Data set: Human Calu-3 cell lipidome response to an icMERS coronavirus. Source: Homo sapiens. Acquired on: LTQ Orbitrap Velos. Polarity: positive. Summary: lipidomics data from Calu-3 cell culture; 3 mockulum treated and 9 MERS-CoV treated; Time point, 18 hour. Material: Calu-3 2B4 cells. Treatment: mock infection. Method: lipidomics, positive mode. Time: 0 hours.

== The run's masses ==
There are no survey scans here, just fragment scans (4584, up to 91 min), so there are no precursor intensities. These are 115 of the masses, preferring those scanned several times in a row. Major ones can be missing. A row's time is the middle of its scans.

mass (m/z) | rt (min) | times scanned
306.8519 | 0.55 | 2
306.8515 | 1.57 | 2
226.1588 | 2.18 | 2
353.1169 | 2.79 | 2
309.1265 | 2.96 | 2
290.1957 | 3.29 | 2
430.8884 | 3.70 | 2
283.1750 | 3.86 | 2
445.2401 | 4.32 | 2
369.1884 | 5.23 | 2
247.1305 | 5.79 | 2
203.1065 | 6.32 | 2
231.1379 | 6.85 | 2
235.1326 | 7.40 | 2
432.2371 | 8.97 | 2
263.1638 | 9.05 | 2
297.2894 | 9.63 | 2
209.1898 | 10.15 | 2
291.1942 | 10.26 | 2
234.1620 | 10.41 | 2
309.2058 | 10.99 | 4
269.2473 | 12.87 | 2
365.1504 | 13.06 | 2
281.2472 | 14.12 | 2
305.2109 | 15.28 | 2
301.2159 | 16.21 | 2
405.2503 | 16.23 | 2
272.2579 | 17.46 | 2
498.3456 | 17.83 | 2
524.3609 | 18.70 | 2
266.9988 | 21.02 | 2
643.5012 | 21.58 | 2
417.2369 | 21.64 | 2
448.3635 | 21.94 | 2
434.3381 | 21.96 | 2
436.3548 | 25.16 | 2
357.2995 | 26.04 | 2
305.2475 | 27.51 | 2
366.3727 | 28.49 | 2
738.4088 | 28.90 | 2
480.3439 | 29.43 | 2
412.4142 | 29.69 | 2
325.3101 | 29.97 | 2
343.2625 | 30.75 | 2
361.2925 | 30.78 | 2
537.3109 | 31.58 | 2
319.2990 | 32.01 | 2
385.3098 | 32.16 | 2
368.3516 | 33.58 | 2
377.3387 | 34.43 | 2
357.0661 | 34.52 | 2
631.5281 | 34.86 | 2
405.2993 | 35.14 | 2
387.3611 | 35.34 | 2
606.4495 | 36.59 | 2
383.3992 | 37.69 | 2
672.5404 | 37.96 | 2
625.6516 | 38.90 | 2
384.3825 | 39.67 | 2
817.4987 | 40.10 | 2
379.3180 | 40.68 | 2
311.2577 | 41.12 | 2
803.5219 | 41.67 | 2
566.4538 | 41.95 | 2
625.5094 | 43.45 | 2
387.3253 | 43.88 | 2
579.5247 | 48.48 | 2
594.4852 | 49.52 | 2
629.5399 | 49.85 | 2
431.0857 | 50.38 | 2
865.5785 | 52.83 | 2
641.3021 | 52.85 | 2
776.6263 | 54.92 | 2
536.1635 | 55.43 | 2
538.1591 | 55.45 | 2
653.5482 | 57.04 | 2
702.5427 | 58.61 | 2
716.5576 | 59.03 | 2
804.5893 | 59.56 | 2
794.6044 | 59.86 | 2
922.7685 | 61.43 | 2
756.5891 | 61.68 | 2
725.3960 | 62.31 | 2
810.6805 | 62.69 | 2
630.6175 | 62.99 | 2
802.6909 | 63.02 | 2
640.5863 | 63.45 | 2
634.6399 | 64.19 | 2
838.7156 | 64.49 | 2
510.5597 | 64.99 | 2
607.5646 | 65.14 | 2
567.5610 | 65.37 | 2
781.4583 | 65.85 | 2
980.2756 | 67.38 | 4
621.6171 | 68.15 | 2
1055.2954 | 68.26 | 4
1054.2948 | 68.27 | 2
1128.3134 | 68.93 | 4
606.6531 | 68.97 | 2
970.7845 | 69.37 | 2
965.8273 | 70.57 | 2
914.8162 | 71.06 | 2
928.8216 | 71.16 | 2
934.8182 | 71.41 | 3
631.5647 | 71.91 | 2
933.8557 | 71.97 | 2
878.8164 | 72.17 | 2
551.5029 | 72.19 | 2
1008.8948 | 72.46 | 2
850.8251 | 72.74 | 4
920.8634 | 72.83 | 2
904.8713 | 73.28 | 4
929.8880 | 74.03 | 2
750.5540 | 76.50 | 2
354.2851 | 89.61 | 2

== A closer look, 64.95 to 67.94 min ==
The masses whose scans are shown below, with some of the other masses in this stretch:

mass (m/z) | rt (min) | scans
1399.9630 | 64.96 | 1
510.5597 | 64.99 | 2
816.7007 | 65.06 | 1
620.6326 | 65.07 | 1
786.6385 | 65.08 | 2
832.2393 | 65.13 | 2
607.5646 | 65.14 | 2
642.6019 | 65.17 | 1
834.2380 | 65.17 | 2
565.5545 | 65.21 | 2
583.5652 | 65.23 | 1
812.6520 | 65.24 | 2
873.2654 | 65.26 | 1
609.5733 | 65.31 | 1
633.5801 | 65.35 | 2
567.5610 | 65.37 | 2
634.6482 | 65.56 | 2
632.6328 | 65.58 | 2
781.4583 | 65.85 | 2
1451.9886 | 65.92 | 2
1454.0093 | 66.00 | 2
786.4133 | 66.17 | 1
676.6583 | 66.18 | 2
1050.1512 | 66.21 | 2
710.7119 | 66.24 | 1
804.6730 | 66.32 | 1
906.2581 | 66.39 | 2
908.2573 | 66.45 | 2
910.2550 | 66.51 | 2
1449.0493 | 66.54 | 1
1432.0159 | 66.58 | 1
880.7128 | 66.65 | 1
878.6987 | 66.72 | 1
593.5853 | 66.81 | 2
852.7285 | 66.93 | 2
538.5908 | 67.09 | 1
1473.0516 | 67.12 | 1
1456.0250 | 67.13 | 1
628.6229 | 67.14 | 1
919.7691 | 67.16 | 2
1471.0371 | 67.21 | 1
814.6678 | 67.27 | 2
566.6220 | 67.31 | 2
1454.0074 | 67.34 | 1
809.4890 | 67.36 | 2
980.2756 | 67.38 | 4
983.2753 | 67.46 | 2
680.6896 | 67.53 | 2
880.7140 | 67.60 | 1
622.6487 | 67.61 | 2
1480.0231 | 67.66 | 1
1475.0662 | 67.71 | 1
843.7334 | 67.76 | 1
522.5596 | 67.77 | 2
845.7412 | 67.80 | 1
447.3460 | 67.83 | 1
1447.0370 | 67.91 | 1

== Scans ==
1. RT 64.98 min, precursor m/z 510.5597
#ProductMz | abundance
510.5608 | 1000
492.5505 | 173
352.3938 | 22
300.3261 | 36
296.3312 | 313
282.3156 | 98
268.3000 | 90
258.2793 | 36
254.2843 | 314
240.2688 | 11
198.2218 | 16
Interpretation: C34H72NO+; most likely C34H71NO as [M+H]+. No structure assigned. Estimated probability 0.96.
Peak formulas, by exact mass: m/z 510.5608 precursor; m/z 492.5505 C34H70N+ (loss of H2O); m/z 352.3938 C24H50N+ (loss of C10H22O); m/z 300.3261 C19H42NO+; m/z 296.3312 C20H42N+; m/z 282.3156 C19H40N+; m/z 268.3000 C18H38N+; m/z 258.2793 C16H36NO+; m/z 254.2843 C17H36N+; m/z 198.2218 C13H28N+

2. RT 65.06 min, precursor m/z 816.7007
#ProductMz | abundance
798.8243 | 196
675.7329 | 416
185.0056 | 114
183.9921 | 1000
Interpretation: Tentatively the lipid SM 42:1;O2 (C47H95N2O6P, [M+H]+). What was isolated is the M+1 isotope of that ion. Estimated probability 0.66.

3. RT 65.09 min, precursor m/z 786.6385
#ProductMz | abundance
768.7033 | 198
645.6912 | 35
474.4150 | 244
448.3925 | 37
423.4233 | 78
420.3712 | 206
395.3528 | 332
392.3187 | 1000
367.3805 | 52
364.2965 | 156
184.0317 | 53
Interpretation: Tentatively the lipid PE O-40:2 (C45H88NO7P, [M+H]+). This scan alone may not settle the call. Estimated probability 0.50.
Peak formulas, by exact mass: m/z 395.3528 C25H47O3+; m/z 364.2965 C19H43NO3P+

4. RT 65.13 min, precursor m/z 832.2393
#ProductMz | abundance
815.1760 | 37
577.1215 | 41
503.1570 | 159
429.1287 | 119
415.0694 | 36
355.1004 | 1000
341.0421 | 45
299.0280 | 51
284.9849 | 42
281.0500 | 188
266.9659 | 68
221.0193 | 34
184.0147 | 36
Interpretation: Reads as siloxane background ion. This scan alone may not settle the call. Estimated probability 0.93.

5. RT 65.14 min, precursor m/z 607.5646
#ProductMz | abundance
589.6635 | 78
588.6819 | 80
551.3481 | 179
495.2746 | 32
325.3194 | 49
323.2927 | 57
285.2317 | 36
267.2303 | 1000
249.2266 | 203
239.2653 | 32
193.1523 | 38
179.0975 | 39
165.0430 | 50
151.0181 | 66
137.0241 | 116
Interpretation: Ion formula C39H75O4+; adduct and structure open. This scan alone may not settle the call.

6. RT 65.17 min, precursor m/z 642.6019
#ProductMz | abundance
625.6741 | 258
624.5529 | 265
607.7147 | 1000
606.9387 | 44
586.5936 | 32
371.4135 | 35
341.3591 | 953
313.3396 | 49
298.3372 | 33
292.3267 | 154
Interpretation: Best ion formula, uncertain: C39H80NO5+. Some main peaks are unassigned, so the spectrum may be mixed.

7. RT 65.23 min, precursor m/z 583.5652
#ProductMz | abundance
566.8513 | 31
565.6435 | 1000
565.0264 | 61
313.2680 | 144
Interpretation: Best ion formula, uncertain: C37H75O4+. This scan alone may not settle the call. Some main peaks are unassigned, so the spectrum may be mixed.

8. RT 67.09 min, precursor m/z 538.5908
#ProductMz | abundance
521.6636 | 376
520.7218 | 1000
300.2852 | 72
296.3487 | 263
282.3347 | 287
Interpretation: Reads as inorganic or metal-containing ion. Estimated probability 0.80.

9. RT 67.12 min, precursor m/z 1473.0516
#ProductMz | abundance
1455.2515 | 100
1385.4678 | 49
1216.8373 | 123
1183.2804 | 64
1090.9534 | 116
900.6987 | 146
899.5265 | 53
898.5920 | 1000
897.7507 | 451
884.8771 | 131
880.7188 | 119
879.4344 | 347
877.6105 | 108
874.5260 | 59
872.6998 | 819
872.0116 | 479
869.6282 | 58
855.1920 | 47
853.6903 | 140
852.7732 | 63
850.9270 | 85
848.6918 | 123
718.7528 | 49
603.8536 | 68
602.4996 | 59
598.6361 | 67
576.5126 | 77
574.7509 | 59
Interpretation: Best ion formula, uncertain: C81H152NO17P2+. Some main peaks are unassigned, so the spectrum may be mixed.

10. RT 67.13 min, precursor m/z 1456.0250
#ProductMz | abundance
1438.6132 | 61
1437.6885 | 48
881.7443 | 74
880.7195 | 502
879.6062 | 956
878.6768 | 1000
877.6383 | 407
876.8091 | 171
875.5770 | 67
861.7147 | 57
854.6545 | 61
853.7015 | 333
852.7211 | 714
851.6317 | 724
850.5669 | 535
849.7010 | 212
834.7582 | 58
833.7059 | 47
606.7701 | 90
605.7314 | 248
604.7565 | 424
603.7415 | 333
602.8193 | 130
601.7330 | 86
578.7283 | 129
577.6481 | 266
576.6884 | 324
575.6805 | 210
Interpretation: Best ion formula, uncertain: C81H149O17P2+. This ion alone may not settle the call. Some main peaks are unassigned, so the spectrum may be mixed.

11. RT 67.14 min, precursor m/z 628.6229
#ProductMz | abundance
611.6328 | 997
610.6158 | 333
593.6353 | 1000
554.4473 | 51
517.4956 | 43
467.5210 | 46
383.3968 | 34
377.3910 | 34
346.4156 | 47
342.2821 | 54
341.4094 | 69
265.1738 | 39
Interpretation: Best ion formula, uncertain: C39H82NO4+. Some main peaks are unassigned, so the spectrum may be mixed.

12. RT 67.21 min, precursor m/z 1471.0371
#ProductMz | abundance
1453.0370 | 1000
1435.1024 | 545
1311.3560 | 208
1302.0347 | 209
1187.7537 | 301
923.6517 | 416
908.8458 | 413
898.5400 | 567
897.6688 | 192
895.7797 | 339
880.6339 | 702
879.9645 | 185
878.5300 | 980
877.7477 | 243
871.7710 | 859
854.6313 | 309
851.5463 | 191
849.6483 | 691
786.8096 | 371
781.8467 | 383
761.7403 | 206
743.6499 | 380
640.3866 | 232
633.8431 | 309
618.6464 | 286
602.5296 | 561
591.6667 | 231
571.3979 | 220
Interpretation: Best ion formula, uncertain: C81H150NO17P2+. This scan alone may not settle the call. Some main peaks are unassigned, so the spectrum may be mixed.

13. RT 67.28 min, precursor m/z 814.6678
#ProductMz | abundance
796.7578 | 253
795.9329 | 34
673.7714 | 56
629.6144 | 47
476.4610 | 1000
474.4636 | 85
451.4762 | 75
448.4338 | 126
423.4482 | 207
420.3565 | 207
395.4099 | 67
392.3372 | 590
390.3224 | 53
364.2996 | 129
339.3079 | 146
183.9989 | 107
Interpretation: Ion formula C47H93NO7P+; adduct and structure open. This scan alone may not settle the call.

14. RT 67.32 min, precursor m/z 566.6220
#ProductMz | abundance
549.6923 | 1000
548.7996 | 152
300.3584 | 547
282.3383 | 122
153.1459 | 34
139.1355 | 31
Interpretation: Best ion formula, uncertain: C38H80NO+. This scan alone may not settle the call. Some main peaks are unassigned, so the spectrum may be mixed.

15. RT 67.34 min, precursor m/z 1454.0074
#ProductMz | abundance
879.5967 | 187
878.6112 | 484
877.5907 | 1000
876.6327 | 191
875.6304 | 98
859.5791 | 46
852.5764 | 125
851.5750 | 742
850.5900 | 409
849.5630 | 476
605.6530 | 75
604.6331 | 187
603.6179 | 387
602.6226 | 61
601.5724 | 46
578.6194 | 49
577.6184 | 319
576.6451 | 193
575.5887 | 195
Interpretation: Best ion formula, uncertain: C81H147O17P2+. This ion alone may not settle the call. Some main peaks are unassigned, so the spectrum may be mixed.

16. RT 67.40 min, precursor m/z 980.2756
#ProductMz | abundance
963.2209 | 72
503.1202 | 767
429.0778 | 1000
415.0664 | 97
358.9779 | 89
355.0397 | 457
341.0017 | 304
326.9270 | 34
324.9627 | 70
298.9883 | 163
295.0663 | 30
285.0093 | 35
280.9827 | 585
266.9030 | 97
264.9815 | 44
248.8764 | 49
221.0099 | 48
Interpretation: Reads as siloxane background ion. This scan alone may not settle the call. Estimated probability 0.93.

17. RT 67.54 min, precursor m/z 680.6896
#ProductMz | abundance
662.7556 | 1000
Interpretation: Reads as inorganic or metal-containing ion. Estimated probability 0.65.

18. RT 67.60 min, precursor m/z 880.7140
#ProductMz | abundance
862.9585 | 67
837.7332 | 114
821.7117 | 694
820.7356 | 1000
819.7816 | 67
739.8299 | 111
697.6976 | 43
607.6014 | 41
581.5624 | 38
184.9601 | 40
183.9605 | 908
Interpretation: Best ion formula, uncertain: C52H99NO7P+.

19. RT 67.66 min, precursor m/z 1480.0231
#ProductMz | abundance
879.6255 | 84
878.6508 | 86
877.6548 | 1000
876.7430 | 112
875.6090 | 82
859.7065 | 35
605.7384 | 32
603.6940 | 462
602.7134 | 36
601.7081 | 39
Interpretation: Best ion formula, uncertain: C81H150NaO17P2+. This scan alone may not settle the call. Some main peaks are unassigned, so the spectrum may be mixed.

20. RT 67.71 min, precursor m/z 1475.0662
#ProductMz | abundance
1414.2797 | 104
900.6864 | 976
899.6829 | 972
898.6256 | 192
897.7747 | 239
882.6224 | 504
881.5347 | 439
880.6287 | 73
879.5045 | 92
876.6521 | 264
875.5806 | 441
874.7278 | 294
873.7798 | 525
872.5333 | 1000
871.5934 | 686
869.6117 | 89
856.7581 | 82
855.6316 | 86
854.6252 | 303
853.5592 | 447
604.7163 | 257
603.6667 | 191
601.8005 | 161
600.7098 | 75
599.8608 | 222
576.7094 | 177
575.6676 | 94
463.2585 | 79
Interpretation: Best ion formula, uncertain: C81H154NO17P2+. Some main peaks are unassigned, so the spectrum may be mixed.

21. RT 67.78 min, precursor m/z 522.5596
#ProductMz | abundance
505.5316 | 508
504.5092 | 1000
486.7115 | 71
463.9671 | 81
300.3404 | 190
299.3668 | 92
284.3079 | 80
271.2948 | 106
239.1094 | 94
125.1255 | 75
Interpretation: Best ion formula, uncertain: C35H72NO+. This scan alone may not settle the call.

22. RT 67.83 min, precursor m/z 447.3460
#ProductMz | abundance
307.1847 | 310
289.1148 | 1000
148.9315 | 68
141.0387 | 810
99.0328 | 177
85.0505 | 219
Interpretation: Best ion formula, uncertain: C28H47O4+. Some main peaks are unassigned, so the spectrum may be mixed.

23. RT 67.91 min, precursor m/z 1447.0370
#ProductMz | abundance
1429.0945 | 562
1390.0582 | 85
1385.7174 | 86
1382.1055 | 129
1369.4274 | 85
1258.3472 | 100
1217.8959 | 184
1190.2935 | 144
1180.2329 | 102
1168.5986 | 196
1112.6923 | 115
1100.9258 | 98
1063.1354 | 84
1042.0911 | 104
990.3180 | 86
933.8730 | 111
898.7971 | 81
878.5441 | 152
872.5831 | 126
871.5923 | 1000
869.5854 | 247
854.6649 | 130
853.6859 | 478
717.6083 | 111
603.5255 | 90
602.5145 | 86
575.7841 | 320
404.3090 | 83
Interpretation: Best ion formula, uncertain: C79H150NO17P2+. Some main peaks are unassigned, so the spectrum may be mixed.

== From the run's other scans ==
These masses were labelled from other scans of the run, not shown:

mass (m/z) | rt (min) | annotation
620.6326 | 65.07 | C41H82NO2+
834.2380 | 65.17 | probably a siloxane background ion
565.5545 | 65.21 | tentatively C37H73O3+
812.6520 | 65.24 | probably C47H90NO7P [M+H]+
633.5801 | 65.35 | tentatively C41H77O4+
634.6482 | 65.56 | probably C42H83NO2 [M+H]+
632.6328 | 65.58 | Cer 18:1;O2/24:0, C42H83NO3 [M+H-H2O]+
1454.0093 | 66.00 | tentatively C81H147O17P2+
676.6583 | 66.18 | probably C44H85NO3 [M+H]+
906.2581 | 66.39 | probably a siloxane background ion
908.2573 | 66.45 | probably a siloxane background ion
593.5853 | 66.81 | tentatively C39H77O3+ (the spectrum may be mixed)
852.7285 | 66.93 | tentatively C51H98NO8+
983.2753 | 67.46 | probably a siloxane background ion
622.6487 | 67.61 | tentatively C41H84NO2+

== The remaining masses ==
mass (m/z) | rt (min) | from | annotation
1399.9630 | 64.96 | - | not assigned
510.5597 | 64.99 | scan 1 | probably C34H71NO [M+H]+
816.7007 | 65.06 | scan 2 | perhaps an isotope peak of C47H96N2O6P+
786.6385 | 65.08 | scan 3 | tentatively PE O-40:2, C45H88NO7P [M+H]+
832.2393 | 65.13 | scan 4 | probably a siloxane background ion
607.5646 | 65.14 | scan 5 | probably C39H75O4+
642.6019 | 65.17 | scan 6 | tentatively C39H80NO5+ (the spectrum may be mixed)
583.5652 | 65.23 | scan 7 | tentatively C37H75O4+ (the spectrum may be mixed)
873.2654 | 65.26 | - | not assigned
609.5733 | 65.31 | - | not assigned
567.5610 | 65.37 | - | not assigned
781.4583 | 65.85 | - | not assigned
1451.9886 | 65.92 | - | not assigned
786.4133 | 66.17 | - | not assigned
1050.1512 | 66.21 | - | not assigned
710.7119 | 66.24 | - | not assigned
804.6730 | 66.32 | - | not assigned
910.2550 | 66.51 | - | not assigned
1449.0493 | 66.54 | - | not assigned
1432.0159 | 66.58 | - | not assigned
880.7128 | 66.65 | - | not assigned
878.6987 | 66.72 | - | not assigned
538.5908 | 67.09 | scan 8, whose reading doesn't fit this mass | not assigned
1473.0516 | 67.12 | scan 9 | tentatively C81H152NO17P2+ (the spectrum may be mixed)
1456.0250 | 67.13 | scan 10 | tentatively C81H149O17P2+ (the spectrum may be mixed)
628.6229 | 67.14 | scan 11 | tentatively C39H82NO4+ (the spectrum may be mixed)
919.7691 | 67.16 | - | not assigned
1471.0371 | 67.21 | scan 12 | tentatively C81H150NO17P2+ (the spectrum may be mixed)
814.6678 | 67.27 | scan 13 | probably C47H93NO7P+
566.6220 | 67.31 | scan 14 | tentatively C38H80NO+ (the spectrum may be mixed)
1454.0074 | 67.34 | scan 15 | tentatively C81H147O17P2+ (the spectrum may be mixed)
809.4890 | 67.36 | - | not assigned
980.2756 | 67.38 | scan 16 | probably a siloxane background ion
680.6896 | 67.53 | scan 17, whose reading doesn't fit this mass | not assigned
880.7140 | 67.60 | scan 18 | tentatively C52H99NO7P+
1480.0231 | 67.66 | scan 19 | tentatively C81H150NaO17P2+ (the spectrum may be mixed)
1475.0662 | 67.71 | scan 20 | tentatively C81H154NO17P2+ (the spectrum may be mixed)
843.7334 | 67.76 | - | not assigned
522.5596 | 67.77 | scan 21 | tentatively C35H72NO+
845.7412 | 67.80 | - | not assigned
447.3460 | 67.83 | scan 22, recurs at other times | tentatively C28H47O4+ (the spectrum may be mixed) (perhaps background, or a peak's tail)
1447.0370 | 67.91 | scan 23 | tentatively C79H150NO17P2+ (the spectrum may be mixed)